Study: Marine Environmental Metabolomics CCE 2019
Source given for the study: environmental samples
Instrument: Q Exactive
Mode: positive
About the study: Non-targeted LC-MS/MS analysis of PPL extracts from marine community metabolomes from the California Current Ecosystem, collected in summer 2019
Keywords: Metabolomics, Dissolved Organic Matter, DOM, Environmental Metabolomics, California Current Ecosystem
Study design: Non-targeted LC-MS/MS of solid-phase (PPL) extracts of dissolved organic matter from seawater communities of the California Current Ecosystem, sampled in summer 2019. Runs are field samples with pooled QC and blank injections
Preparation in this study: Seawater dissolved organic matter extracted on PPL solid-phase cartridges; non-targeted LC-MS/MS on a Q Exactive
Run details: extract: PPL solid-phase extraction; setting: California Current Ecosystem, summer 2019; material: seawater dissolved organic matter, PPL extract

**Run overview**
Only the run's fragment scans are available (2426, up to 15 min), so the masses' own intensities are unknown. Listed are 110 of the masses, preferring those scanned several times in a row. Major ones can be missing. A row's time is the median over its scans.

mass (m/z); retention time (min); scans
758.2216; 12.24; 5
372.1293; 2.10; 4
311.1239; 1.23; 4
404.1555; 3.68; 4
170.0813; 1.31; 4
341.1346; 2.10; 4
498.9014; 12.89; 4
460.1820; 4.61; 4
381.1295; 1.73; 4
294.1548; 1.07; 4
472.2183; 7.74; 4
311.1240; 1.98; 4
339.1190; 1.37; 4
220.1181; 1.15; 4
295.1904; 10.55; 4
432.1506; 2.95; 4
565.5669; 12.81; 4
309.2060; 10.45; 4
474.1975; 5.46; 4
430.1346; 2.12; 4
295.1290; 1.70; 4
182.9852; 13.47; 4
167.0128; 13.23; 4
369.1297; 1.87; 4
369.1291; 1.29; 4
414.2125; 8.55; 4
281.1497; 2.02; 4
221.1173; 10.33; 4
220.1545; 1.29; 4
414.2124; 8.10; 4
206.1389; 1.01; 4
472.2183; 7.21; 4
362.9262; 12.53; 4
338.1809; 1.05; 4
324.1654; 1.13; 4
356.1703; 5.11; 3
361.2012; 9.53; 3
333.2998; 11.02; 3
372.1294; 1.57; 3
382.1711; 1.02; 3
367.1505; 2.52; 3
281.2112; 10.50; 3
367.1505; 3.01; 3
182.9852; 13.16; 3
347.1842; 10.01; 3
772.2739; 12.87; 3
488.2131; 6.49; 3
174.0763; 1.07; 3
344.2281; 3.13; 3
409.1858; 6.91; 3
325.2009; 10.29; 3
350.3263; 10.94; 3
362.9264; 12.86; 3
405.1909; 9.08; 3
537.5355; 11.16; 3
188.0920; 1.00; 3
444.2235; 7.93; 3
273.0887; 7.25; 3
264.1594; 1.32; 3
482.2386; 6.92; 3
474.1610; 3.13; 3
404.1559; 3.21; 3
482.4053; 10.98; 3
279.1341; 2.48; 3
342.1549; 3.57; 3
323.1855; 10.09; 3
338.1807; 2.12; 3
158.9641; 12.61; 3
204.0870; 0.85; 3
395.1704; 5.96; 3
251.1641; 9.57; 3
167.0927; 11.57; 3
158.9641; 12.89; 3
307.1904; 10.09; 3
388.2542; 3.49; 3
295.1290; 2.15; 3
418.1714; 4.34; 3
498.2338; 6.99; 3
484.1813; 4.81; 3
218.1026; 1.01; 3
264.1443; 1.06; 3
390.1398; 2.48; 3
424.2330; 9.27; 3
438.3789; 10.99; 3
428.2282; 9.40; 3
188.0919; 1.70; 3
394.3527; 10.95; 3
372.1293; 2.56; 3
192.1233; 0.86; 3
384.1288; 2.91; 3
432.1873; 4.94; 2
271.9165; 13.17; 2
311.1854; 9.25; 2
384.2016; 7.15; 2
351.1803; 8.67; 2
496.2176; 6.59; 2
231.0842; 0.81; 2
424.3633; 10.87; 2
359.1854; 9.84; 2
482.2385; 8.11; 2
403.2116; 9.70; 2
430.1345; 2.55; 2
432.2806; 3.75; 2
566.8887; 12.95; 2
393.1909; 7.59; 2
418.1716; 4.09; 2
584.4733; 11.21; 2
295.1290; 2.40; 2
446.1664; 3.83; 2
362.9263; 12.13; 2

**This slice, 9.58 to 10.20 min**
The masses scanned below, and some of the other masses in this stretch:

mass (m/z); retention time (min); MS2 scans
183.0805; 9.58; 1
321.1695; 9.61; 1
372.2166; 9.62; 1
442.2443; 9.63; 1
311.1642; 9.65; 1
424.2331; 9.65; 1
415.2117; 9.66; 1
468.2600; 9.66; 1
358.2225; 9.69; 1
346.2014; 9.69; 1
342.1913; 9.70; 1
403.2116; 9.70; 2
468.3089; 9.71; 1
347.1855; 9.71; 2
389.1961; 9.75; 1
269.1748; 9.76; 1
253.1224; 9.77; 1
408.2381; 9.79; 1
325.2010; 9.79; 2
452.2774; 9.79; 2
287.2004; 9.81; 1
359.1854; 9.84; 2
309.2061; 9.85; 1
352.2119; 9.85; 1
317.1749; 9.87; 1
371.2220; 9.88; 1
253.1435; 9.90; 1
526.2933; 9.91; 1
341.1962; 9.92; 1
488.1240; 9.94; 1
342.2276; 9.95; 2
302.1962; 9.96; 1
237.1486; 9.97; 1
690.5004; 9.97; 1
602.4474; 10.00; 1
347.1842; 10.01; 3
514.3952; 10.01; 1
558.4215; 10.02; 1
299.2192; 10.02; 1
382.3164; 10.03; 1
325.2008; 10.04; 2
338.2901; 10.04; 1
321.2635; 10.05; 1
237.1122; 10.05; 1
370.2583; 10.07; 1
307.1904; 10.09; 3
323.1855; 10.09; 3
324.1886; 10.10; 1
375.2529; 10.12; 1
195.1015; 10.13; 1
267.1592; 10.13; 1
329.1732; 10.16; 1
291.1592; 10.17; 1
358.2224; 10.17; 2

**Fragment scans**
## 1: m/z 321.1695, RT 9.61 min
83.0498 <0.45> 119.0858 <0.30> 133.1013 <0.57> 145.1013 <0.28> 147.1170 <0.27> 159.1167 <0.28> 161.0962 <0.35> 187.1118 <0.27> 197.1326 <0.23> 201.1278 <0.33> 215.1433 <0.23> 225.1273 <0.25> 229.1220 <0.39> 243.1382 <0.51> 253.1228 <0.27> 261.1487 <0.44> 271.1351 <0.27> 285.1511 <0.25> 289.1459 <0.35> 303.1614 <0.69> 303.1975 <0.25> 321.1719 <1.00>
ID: Ion C18H25O5+, likely [M+H]+ of C18H24O5; structure open.
Peak formulas, by exact mass:
- 83.0498 = C5H7O+
- 119.0858 = C9H11+
- 133.1013 = C10H13+ (C8H12O5 lost)
- 145.1013 = C11H13+ (C7H12O5 lost)
- 147.1170 = C11H15+ (C7H10O5 lost)
- 159.1167 = C12H15+ (C6H10O5 lost)
- 161.0962 = C11H13O+ (C7H12O4 lost)
- 187.1118 = C13H15O+ (C5H10O4 lost)
- 197.1326 = C15H17+ (C3H8O5 lost)
- 201.1278 = C14H17O+ (C4H8O4 lost)
- 215.1433 = C15H19O+ (C3H6O4 lost)
- 243.1382 = C16H19O2+ (C2H6O3 lost)
- 253.1228 = C17H17O2+
- 261.1487 = C16H21O3+ (C2H4O2 lost)
- 321.1719 = C18H25O5+ (precursor)

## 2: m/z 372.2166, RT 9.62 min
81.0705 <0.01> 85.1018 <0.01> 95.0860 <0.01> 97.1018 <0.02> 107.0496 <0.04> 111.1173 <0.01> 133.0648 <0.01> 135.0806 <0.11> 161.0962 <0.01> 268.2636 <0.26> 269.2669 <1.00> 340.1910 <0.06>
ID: Ion formula probably C22H30NO4+. Another ion of the same compound would help confirm this. Much of the strong signal is not assigned to this ion.

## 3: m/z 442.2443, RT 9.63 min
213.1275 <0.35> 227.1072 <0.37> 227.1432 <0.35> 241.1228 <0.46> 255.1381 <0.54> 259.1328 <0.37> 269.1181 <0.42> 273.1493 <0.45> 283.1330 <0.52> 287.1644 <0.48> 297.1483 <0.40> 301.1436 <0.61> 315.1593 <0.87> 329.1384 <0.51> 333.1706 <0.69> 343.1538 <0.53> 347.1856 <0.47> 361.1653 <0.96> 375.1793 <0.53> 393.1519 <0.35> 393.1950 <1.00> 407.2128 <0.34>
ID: Ion C22H36NO8+, likely [M+NH4]+ of C22H32O8; structure open.
Peak formulas, by exact mass:
- 213.1275 = C15H17O+
- 227.1072 = C15H15O2+
- 227.1432 = C16H19O+
- 241.1228 = C16H17O2+
- 315.1593 = C19H23O4+
- 333.1706 = C19H25O5+
- 347.1856 = C20H27O5+
- 361.1653 = C20H25O6+

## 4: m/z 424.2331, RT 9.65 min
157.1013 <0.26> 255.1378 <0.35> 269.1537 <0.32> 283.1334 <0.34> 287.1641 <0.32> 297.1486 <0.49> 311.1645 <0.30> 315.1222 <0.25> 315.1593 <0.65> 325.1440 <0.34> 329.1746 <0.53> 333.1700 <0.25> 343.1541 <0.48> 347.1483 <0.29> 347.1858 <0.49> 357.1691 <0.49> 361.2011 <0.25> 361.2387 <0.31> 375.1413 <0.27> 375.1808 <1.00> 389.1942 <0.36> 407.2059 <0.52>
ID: Ion C22H34NO7+, likely [M+NH4]+ of C22H30O7; structure open.

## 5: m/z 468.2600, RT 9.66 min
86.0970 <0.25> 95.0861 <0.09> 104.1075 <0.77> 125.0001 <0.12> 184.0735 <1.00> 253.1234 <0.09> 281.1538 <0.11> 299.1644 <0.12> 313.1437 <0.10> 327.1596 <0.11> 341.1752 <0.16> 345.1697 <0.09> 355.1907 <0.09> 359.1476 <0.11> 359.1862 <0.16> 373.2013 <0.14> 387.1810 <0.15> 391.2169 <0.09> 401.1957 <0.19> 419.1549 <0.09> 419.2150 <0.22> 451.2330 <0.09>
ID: Small ions: 104.1075 C5H14NO+, 95.0861 C7H11+, 86.0970 C5H12N+.

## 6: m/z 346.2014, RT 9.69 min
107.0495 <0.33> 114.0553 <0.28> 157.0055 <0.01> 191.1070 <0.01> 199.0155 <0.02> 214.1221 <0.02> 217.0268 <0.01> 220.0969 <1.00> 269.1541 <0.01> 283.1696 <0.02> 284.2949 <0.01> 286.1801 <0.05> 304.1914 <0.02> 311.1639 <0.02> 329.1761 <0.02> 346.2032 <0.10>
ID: Composition C20H28NO4+; not identified further.
Peak formulas, by exact mass:
- 107.0495 = C7H7O+
- 114.0553 = C5H8NO2+
- 220.0969 = C12H14NO3+ (C8H14O lost)
- 346.2032 = C20H28NO4+ (precursor)

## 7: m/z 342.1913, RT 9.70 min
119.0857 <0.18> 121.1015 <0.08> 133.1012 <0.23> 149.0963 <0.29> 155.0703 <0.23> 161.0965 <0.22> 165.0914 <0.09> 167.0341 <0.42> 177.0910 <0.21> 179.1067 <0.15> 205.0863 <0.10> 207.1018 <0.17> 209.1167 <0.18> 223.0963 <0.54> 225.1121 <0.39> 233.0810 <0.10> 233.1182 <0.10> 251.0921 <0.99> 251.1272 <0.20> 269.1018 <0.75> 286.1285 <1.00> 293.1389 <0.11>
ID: Ion C17H28NO6+, likely [M+NH4]+ of C17H24O6; structure open.

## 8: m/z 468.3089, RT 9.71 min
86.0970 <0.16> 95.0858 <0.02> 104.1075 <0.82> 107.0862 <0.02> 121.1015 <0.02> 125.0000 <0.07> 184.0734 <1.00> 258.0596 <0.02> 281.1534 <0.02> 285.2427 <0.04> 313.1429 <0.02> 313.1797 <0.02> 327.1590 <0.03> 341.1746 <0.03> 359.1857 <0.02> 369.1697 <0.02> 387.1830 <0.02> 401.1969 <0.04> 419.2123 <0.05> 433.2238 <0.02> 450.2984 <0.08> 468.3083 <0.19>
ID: Fragments are those of a lysophosphatidylcholine. Mass fits LPC 14:0, C22H46NO7P, as [M+H]+.
Peak formulas, by exact mass:
- 86.0970 = C5H12N+
- 104.1075 = C5H14NO+
- 125.0000 = C2H6O4P+
- 184.0734 = C5H15NO4P+
- 285.2427 = C17H33O3+ (C5H14NO4P lost)
- 450.2984 = C22H45NO6P+ (H2O lost)
- 468.3083 = C22H47NO7P+ (precursor)

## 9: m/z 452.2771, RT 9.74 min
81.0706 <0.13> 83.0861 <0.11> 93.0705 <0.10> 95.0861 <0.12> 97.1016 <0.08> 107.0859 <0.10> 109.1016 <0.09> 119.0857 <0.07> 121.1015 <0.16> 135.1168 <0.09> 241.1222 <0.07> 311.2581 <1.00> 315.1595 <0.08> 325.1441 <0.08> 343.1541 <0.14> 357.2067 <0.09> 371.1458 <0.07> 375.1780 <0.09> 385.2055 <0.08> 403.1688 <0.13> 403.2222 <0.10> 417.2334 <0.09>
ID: Lipid: LPE 16:1 (C21H42NO7P, [M+H]+).
Peak formulas, by exact mass:
- 81.0706 = C6H9+
- 83.0861 = C6H11+
- 93.0705 = C7H9+
- 95.0861 = C7H11+
- 97.1016 = C7H13+
- 107.0859 = C8H11+
- 109.1016 = C8H13+
- 119.0857 = C9H11+
- 121.1015 = C9H13+
- 135.1168 = C10H15+

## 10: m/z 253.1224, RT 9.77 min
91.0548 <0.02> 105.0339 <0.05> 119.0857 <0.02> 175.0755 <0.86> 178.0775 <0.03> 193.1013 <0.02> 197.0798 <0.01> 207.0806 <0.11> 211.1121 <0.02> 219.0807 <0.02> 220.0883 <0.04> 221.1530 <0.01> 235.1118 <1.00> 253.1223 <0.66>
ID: Ion C17H17O2+, likely [M+H]+ of C17H16O2; structure open.
Peak formulas, by exact mass:
- 105.0339 = C7H5O+ (C10H12O lost)
- 175.0755 = C11H11O2+ (C6H6 lost)
- 207.0806 = C15H11O+ (C2H6O lost)
- 235.1118 = C17H15O+ (H2O lost)
- 253.1223 = C17H17O2+ (precursor)

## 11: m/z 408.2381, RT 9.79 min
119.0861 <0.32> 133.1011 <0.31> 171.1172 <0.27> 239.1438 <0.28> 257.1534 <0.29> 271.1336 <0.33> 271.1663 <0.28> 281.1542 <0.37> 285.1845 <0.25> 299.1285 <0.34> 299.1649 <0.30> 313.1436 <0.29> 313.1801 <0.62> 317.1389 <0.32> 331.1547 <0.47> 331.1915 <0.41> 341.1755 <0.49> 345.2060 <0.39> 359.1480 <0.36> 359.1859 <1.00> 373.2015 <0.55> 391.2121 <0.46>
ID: Ion C22H34NO6+, likely [M+NH4]+ of C22H30O6; structure open.
Peak formulas, by exact mass:
- 119.0861 = C9H11+
- 133.1011 = C10H13+
- 171.1172 = C13H15+
- 281.1542 = C19H21O2+
- 299.1649 = C19H23O3+
- 313.1801 = C20H25O3+
- 331.1547 = C19H23O5+
- 331.1915 = C20H27O4+ (C2H7NO2 lost)
- 341.1755 = C21H25O4+
- 359.1859 = C21H27O5+
- 373.2015 = C22H29O5+ (H2O + NH3 lost)
- 391.2121 = C22H31O6+ (NH3 lost)

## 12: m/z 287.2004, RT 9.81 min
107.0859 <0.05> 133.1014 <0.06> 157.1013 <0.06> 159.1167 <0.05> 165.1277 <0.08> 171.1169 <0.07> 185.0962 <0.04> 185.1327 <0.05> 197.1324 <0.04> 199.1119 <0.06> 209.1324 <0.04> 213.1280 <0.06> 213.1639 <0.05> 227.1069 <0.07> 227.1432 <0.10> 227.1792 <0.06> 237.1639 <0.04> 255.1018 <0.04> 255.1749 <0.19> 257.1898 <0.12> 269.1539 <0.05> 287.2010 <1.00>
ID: Composition C19H27O2+; not identified further.
Peak formulas, by exact mass:
- 107.0859 = C8H11+ (C11H16O2 lost)
- 133.1014 = C10H13+ (C9H14O2 lost)
- 157.1013 = C12H13+ (C7H14O2 lost)
- 159.1167 = C12H15+ (C7H12O2 lost)
- 165.1277 = C11H17O+ (C8H10O lost)
- 171.1169 = C13H15+ (C6H12O2 lost)
- 185.0962 = C13H13O+ (C6H14O lost)
- 185.1327 = C14H17+ (C5H10O2 lost)
- 197.1324 = C15H17+ (C4H10O2 lost)
- 199.1119 = C14H15O+ (C5H12O lost)
- 209.1324 = C16H17+
- 213.1280 = C15H17O+ (C4H10O lost)
- 213.1639 = C16H21+ (C3H6O2 lost)
- 227.1432 = C16H19O+ (C3H8O lost)
- 237.1639 = C18H21+
- 255.1749 = C18H23O+ (CH4O lost)
- 287.2010 = C19H27O2+ (precursor)

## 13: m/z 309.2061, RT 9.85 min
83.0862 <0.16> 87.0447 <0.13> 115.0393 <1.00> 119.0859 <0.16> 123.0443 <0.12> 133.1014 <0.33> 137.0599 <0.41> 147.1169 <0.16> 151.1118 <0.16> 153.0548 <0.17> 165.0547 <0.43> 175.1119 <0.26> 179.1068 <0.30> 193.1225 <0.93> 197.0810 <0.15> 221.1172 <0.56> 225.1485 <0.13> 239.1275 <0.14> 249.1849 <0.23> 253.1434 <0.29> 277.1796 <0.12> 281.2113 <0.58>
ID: Composition C18H29O4+; not identified further.
Peak formulas, by exact mass:
- 83.0862 = C6H11+
- 87.0447 = C4H7O2+
- 115.0393 = C5H7O3+ (C13H22O lost)
- 119.0859 = C9H11+ (C9H18O4 lost)
- 123.0443 = C7H7O2+ (C11H22O2 lost)
- 133.1014 = C10H13+ (C8H16O4 lost)
- 137.0599 = C8H9O2+ (C10H20O2 lost)
- 147.1169 = C11H15+ (C7H14O4 lost)
- 151.1118 = C10H15O+ (C8H14O3 lost)
- 153.0548 = C8H9O3+ (C10H20O lost)
- 165.0547 = C9H9O3+ (C9H20O lost)
- 175.1119 = C12H15O+ (C6H14O3 lost)
- 179.1068 = C11H15O2+ (C7H14O2 lost)
- 193.1225 = C12H17O2+ (C6H12O2 lost)
- 197.0810 = C10H13O4+ (C8H16 lost)
- 221.1172 = C13H17O3+ (C5H12O lost)
- 225.1485 = C13H21O3+ (C5H8O lost)
- 281.2113 = C17H29O3+ (CO lost)

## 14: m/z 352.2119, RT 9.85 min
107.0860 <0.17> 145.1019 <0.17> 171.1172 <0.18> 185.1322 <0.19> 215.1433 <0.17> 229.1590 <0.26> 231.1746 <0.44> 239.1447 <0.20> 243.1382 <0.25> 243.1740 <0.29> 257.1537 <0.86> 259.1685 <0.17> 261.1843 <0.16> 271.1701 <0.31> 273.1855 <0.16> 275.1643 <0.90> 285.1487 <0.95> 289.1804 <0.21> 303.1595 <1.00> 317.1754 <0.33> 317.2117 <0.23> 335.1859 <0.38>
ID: Ion C19H30NO5+, likely [M+NH4]+ of C19H26O5; structure open.
Peak formulas, by exact mass:
- 107.0860 = C8H11+
- 145.1019 = C11H13+
- 171.1172 = C13H15+ (C6H15NO5 lost)
- 215.1433 = C15H19O+ (C4H11NO4 lost)
- 229.1590 = C16H21O+ (C3H9NO4 lost)
- 231.1746 = C16H23O+ (C3H7NO4 lost)
- 239.1447 = C17H19O+
- 243.1382 = C16H19O2+
- 257.1537 = C17H21O2+
- 271.1701 = C18H23O2+
- 273.1855 = C18H25O2+ (CH5NO3 lost)
- 275.1643 = C17H23O3+ (C2H7NO2 lost)
- 285.1487 = C18H21O3+
- 289.1804 = C18H25O3+ (CH5NO2 lost)
- 303.1595 = C18H23O4+
- 317.1754 = C19H25O4+ (H2O + NH3 lost)
- 335.1859 = C19H27O5+ (NH3 lost)

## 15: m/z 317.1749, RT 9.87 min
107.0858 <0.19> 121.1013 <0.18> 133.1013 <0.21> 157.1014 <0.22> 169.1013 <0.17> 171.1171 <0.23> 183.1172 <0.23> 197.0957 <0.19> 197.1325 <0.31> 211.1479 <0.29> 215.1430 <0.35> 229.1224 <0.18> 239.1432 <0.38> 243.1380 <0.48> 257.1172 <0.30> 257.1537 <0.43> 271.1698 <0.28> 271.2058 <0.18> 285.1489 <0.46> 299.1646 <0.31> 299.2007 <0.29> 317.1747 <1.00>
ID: Elutes with scan 14, and together they fit one molecule, C19H26O5, as [M+NH4]+ there and [M+H-H2O]+ here. So this ion is probably C19H25O4+.
Peak formulas, by exact mass:
- 107.0858 = C8H11+
- 121.1013 = C9H13+ (C10H12O4 lost)
- 133.1013 = C10H13+ (C9H12O4 lost)
- 157.1014 = C12H13+ (C7H12O4 lost)
- 169.1013 = C13H13+ (C6H12O4 lost)
- 171.1171 = C13H15+ (C6H10O4 lost)
- 183.1172 = C14H15+ (C5H10O4 lost)
- 197.1325 = C15H17+ (C4H8O4 lost)
- 215.1430 = C15H19O+ (C4H6O3 lost)
- 229.1224 = C15H17O2+ (C4H8O2 lost)
- 239.1432 = C17H19O+ (C2H6O3 lost)
- 243.1380 = C16H19O2+ (C3H6O2 lost)
- 257.1537 = C17H21O2+ (C2H4O2 lost)
- 271.1698 = C18H23O2+ (CH2O2 lost)
- 285.1489 = C18H21O3+ (CH4O lost)
- 299.1646 = C19H23O3+ (H2O lost)
- 317.1747 = C19H25O4+ (precursor)

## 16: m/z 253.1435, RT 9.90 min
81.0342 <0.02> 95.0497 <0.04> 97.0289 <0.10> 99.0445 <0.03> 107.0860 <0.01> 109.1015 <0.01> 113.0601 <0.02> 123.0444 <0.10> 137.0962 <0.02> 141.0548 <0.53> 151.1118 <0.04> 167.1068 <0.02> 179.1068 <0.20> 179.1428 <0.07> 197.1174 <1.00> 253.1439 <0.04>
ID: Composition C14H21O4+; not identified further.
Peak formulas, by exact mass:
- 95.0497 = C6H7O+ (C8H14O3 lost)
- 97.0289 = C5H5O2+ (C9H16O2 lost)
- 123.0444 = C7H7O2+ (C7H14O2 lost)
- 141.0548 = C7H9O3+ (C7H12O lost)
- 151.1118 = C10H15O+ (C4H6O3 lost)
- 179.1068 = C11H15O2+ (C3H6O2 lost)
- 179.1428 = C12H19O+ (C2H2O3 lost)
- 197.1174 = C11H17O3+ (C3H4O lost)
- 253.1439 = C14H21O4+ (precursor)

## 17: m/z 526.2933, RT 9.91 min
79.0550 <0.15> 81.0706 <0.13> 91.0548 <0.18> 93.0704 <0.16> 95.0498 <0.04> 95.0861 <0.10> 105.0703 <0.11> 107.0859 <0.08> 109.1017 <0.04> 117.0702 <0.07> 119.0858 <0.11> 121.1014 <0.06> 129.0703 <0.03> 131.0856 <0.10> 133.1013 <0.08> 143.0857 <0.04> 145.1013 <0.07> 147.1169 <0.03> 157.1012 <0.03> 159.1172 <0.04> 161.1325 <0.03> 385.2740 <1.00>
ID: lysophosphatidylethanolamine; LPE 22:6; C27H44NO7P; [M+H]+.
Peak formulas, by exact mass:
- 79.0550 = C6H7+
- 81.0706 = C6H9+
- 91.0548 = C7H7+
- 93.0704 = C7H9+
- 95.0861 = C7H11+
- 105.0703 = C8H9+
- 107.0859 = C8H11+
- 117.0702 = C9H9+
- 119.0858 = C9H11+
- 121.1014 = C9H13+
- 131.0856 = C10H11+
- 133.1013 = C10H13+
- 145.1013 = C11H13+
- 159.1172 = C12H15+

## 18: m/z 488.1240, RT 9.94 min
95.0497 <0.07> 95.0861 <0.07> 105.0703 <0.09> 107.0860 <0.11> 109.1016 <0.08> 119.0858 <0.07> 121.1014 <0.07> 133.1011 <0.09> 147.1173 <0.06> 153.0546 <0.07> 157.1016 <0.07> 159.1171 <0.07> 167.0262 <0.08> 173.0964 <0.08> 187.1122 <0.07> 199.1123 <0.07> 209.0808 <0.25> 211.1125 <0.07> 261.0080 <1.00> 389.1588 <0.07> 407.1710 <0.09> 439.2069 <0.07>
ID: Small ions: 159.1171 C12H15+, 157.1016 C12H13+, 147.1173 C11H15+, 121.1014 C9H13+, 119.0858 C9H11+, 109.1016 C8H13+, 107.0860 C8H11+, 105.0703 C8H9+, 95.0861 C7H11+, 95.0497 C6H7O+.

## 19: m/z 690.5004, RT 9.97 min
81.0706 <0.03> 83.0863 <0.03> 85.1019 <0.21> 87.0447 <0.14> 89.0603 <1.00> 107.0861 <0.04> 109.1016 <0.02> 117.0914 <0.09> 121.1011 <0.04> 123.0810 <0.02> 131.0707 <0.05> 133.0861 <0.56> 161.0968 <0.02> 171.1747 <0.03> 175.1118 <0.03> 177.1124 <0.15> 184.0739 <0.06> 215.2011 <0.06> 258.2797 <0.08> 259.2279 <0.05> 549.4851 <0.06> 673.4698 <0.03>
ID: Composition C33H72NO13+; not identified further. Likely class: Organooxygen compounds.
Peak formulas, by exact mass:
- 85.1019 = C6H13+
- 87.0447 = C4H7O2+
- 89.0603 = C4H9O2+
- 117.0914 = C6H13O2+
- 131.0707 = C6H11O3+
- 133.0861 = C6H13O3+
- 177.1124 = C8H17O4+
- 215.2011 = C13H27O2+
- 258.2797 = C16H36NO+
- 259.2279 = C15H31O3+

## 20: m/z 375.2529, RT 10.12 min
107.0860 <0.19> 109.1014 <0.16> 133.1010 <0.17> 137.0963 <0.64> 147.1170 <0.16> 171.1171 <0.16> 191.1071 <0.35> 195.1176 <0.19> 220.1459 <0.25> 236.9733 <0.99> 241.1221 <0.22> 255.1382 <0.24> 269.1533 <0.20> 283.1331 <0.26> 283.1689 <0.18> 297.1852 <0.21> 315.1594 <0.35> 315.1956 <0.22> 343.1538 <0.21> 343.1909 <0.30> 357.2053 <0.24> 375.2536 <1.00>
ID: Composition C23H35O4+; not identified further.

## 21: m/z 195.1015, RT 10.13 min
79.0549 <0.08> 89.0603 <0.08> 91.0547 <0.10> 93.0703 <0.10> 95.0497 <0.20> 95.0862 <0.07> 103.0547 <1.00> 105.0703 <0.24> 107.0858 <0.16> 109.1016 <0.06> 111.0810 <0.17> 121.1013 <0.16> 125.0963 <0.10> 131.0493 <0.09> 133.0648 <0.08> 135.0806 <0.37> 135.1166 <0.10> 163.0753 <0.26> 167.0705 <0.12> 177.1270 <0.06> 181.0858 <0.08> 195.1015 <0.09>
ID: Composition C11H15O3+; not identified further.
Peak formulas, by exact mass:
- 79.0549 = C6H7+ (C5H8O3 lost)
- 91.0547 = C7H7+ (C4H8O3 lost)
- 93.0703 = C7H9+ (C4H6O3 lost)
- 95.0497 = C6H7O+ (C5H8O2 lost)
- 95.0862 = C7H11+ (C4H4O3 lost)
- 103.0547 = C8H7+ (C3H8O3 lost)
- 105.0703 = C8H9+ (C3H6O3 lost)
- 107.0858 = C8H11+ (C3H4O3 lost)
- 109.1016 = C8H13+ (C3H2O3 lost)
- 111.0810 = C7H11O+ (C4H4O2 lost)
- 121.1013 = C9H13+ (C2H2O3 lost)
- 125.0963 = C8H13O+ (C3H2O2 lost)
- 131.0493 = C9H7O+
- 133.0648 = C9H9O+ (C2H6O2 lost)
- 135.0806 = C9H11O+ (C2H4O2 lost)
- 163.0753 = C10H11O2+ (CH4O lost)
- 167.0705 = C9H11O3+ (C2H4 lost)
- 181.0858 = C10H13O3+ (CH2 lost)
- 195.1015 = C11H15O3+ (precursor)

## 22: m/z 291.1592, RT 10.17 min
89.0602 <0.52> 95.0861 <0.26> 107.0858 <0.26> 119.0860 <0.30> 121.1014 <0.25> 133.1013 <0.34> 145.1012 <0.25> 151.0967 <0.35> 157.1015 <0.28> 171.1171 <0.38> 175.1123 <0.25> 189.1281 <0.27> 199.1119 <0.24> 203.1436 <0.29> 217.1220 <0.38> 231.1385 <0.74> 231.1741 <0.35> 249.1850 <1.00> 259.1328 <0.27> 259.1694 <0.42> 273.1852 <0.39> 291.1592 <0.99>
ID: Composition C17H23O4+; not identified further.
Peak formulas, by exact mass:
- 95.0861 = C7H11+ (C10H12O4 lost)
- 107.0858 = C8H11+ (C9H12O4 lost)
- 119.0860 = C9H11+ (C8H12O4 lost)
- 121.1014 = C9H13+ (C8H10O4 lost)
- 133.1013 = C10H13+ (C7H10O4 lost)
- 145.1012 = C11H13+ (C6H10O4 lost)
- 151.0967 = C6H15O4+ (C11H8 lost)
- 157.1015 = C12H13+ (C5H10O4 lost)
- 171.1171 = C13H15+ (C4H8O4 lost)
- 175.1123 = C12H15O+ (C5H8O3 lost)
- 189.1281 = C13H17O+ (C4H6O3 lost)
- 199.1119 = C14H15O+ (C3H8O3 lost)
- 203.1436 = C14H19O+ (C3H4O3 lost)
- 231.1385 = C15H19O2+ (C2H4O2 lost)
- 291.1592 = C17H23O4+ (precursor)

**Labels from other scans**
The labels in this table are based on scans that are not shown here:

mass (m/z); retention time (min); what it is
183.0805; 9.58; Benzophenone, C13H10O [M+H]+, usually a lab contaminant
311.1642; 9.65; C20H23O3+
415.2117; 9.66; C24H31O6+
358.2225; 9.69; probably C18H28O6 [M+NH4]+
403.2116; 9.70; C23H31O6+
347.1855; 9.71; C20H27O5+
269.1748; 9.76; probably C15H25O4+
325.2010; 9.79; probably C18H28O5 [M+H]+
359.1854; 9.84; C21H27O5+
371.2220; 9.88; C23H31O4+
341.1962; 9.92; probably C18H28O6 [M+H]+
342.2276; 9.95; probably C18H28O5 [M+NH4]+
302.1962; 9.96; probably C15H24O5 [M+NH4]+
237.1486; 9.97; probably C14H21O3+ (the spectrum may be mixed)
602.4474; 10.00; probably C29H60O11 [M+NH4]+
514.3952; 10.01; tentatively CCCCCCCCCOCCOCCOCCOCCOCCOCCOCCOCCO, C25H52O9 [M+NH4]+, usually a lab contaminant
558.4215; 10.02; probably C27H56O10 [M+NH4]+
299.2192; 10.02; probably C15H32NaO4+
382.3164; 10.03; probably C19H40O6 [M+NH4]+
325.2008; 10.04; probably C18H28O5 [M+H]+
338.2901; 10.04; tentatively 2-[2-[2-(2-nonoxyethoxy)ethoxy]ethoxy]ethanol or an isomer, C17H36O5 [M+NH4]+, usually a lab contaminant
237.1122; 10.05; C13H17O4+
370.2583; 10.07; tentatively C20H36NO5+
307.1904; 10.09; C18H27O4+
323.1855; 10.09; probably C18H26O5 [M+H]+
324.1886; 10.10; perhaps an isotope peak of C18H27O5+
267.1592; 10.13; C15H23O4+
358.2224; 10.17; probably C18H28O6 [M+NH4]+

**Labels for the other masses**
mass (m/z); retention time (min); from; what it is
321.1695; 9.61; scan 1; probably C18H24O5 [M+H]+
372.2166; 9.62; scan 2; tentatively C22H30NO4+ (the spectrum may be mixed)
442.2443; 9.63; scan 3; probably C22H32O8 [M+NH4]+
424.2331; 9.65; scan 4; probably C22H30O7 [M+NH4]+
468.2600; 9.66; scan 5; unknown
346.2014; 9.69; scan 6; C20H28NO4+
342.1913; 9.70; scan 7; probably C17H24O6 [M+NH4]+
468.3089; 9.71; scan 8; LPC 14:0, C22H46NO7P [M+H]+
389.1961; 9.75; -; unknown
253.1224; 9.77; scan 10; probably C17H16O2 [M+H]+
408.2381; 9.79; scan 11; probably C22H30O6 [M+NH4]+
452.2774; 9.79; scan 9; LPE 16:1, C21H42NO7P [M+H]+
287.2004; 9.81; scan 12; C19H27O2+
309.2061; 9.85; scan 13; C18H29O4+
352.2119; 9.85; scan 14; probably C19H26O5 [M+NH4]+
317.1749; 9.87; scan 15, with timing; probably [M+H-H2O]+ of the molecule that gives 352.2119 (C19H26O5)
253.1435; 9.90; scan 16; C14H21O4+
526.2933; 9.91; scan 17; LPE 22:6, C27H44NO7P [M+H]+
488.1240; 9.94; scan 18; unknown
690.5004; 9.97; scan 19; C33H72NO13+
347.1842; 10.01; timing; probably [M+Na]+ of the molecule that gives 342.2276 (C18H28O5)
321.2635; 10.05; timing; probably [M+H]+ of the molecule that gives 338.2901 (C17H36O5), usually a lab contaminant
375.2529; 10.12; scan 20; probably C23H35O4+
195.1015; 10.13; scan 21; C11H15O3+
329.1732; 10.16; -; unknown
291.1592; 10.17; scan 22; C17H23O4+

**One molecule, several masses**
- At 9.85 min, 2 masses probably come from one molecule, C19H26O5: 352.2119 [M+NH4]+ and 317.1749 [M+H-H2O]+.
- At 9.95 min, 2 masses probably come from one molecule, C18H28O5: 342.2276 [M+NH4]+ and 347.1842 [M+Na]+.
- At 10.04 min, 2 masses probably come from one molecule, tentatively 2-[2-[2-(2-nonoxyethoxy)ethoxy]ethoxy]ethanol or an isomer (C17H36O5), usually a lab contaminant: 338.2901 [M+NH4]+ and 321.2635 [M+H]+.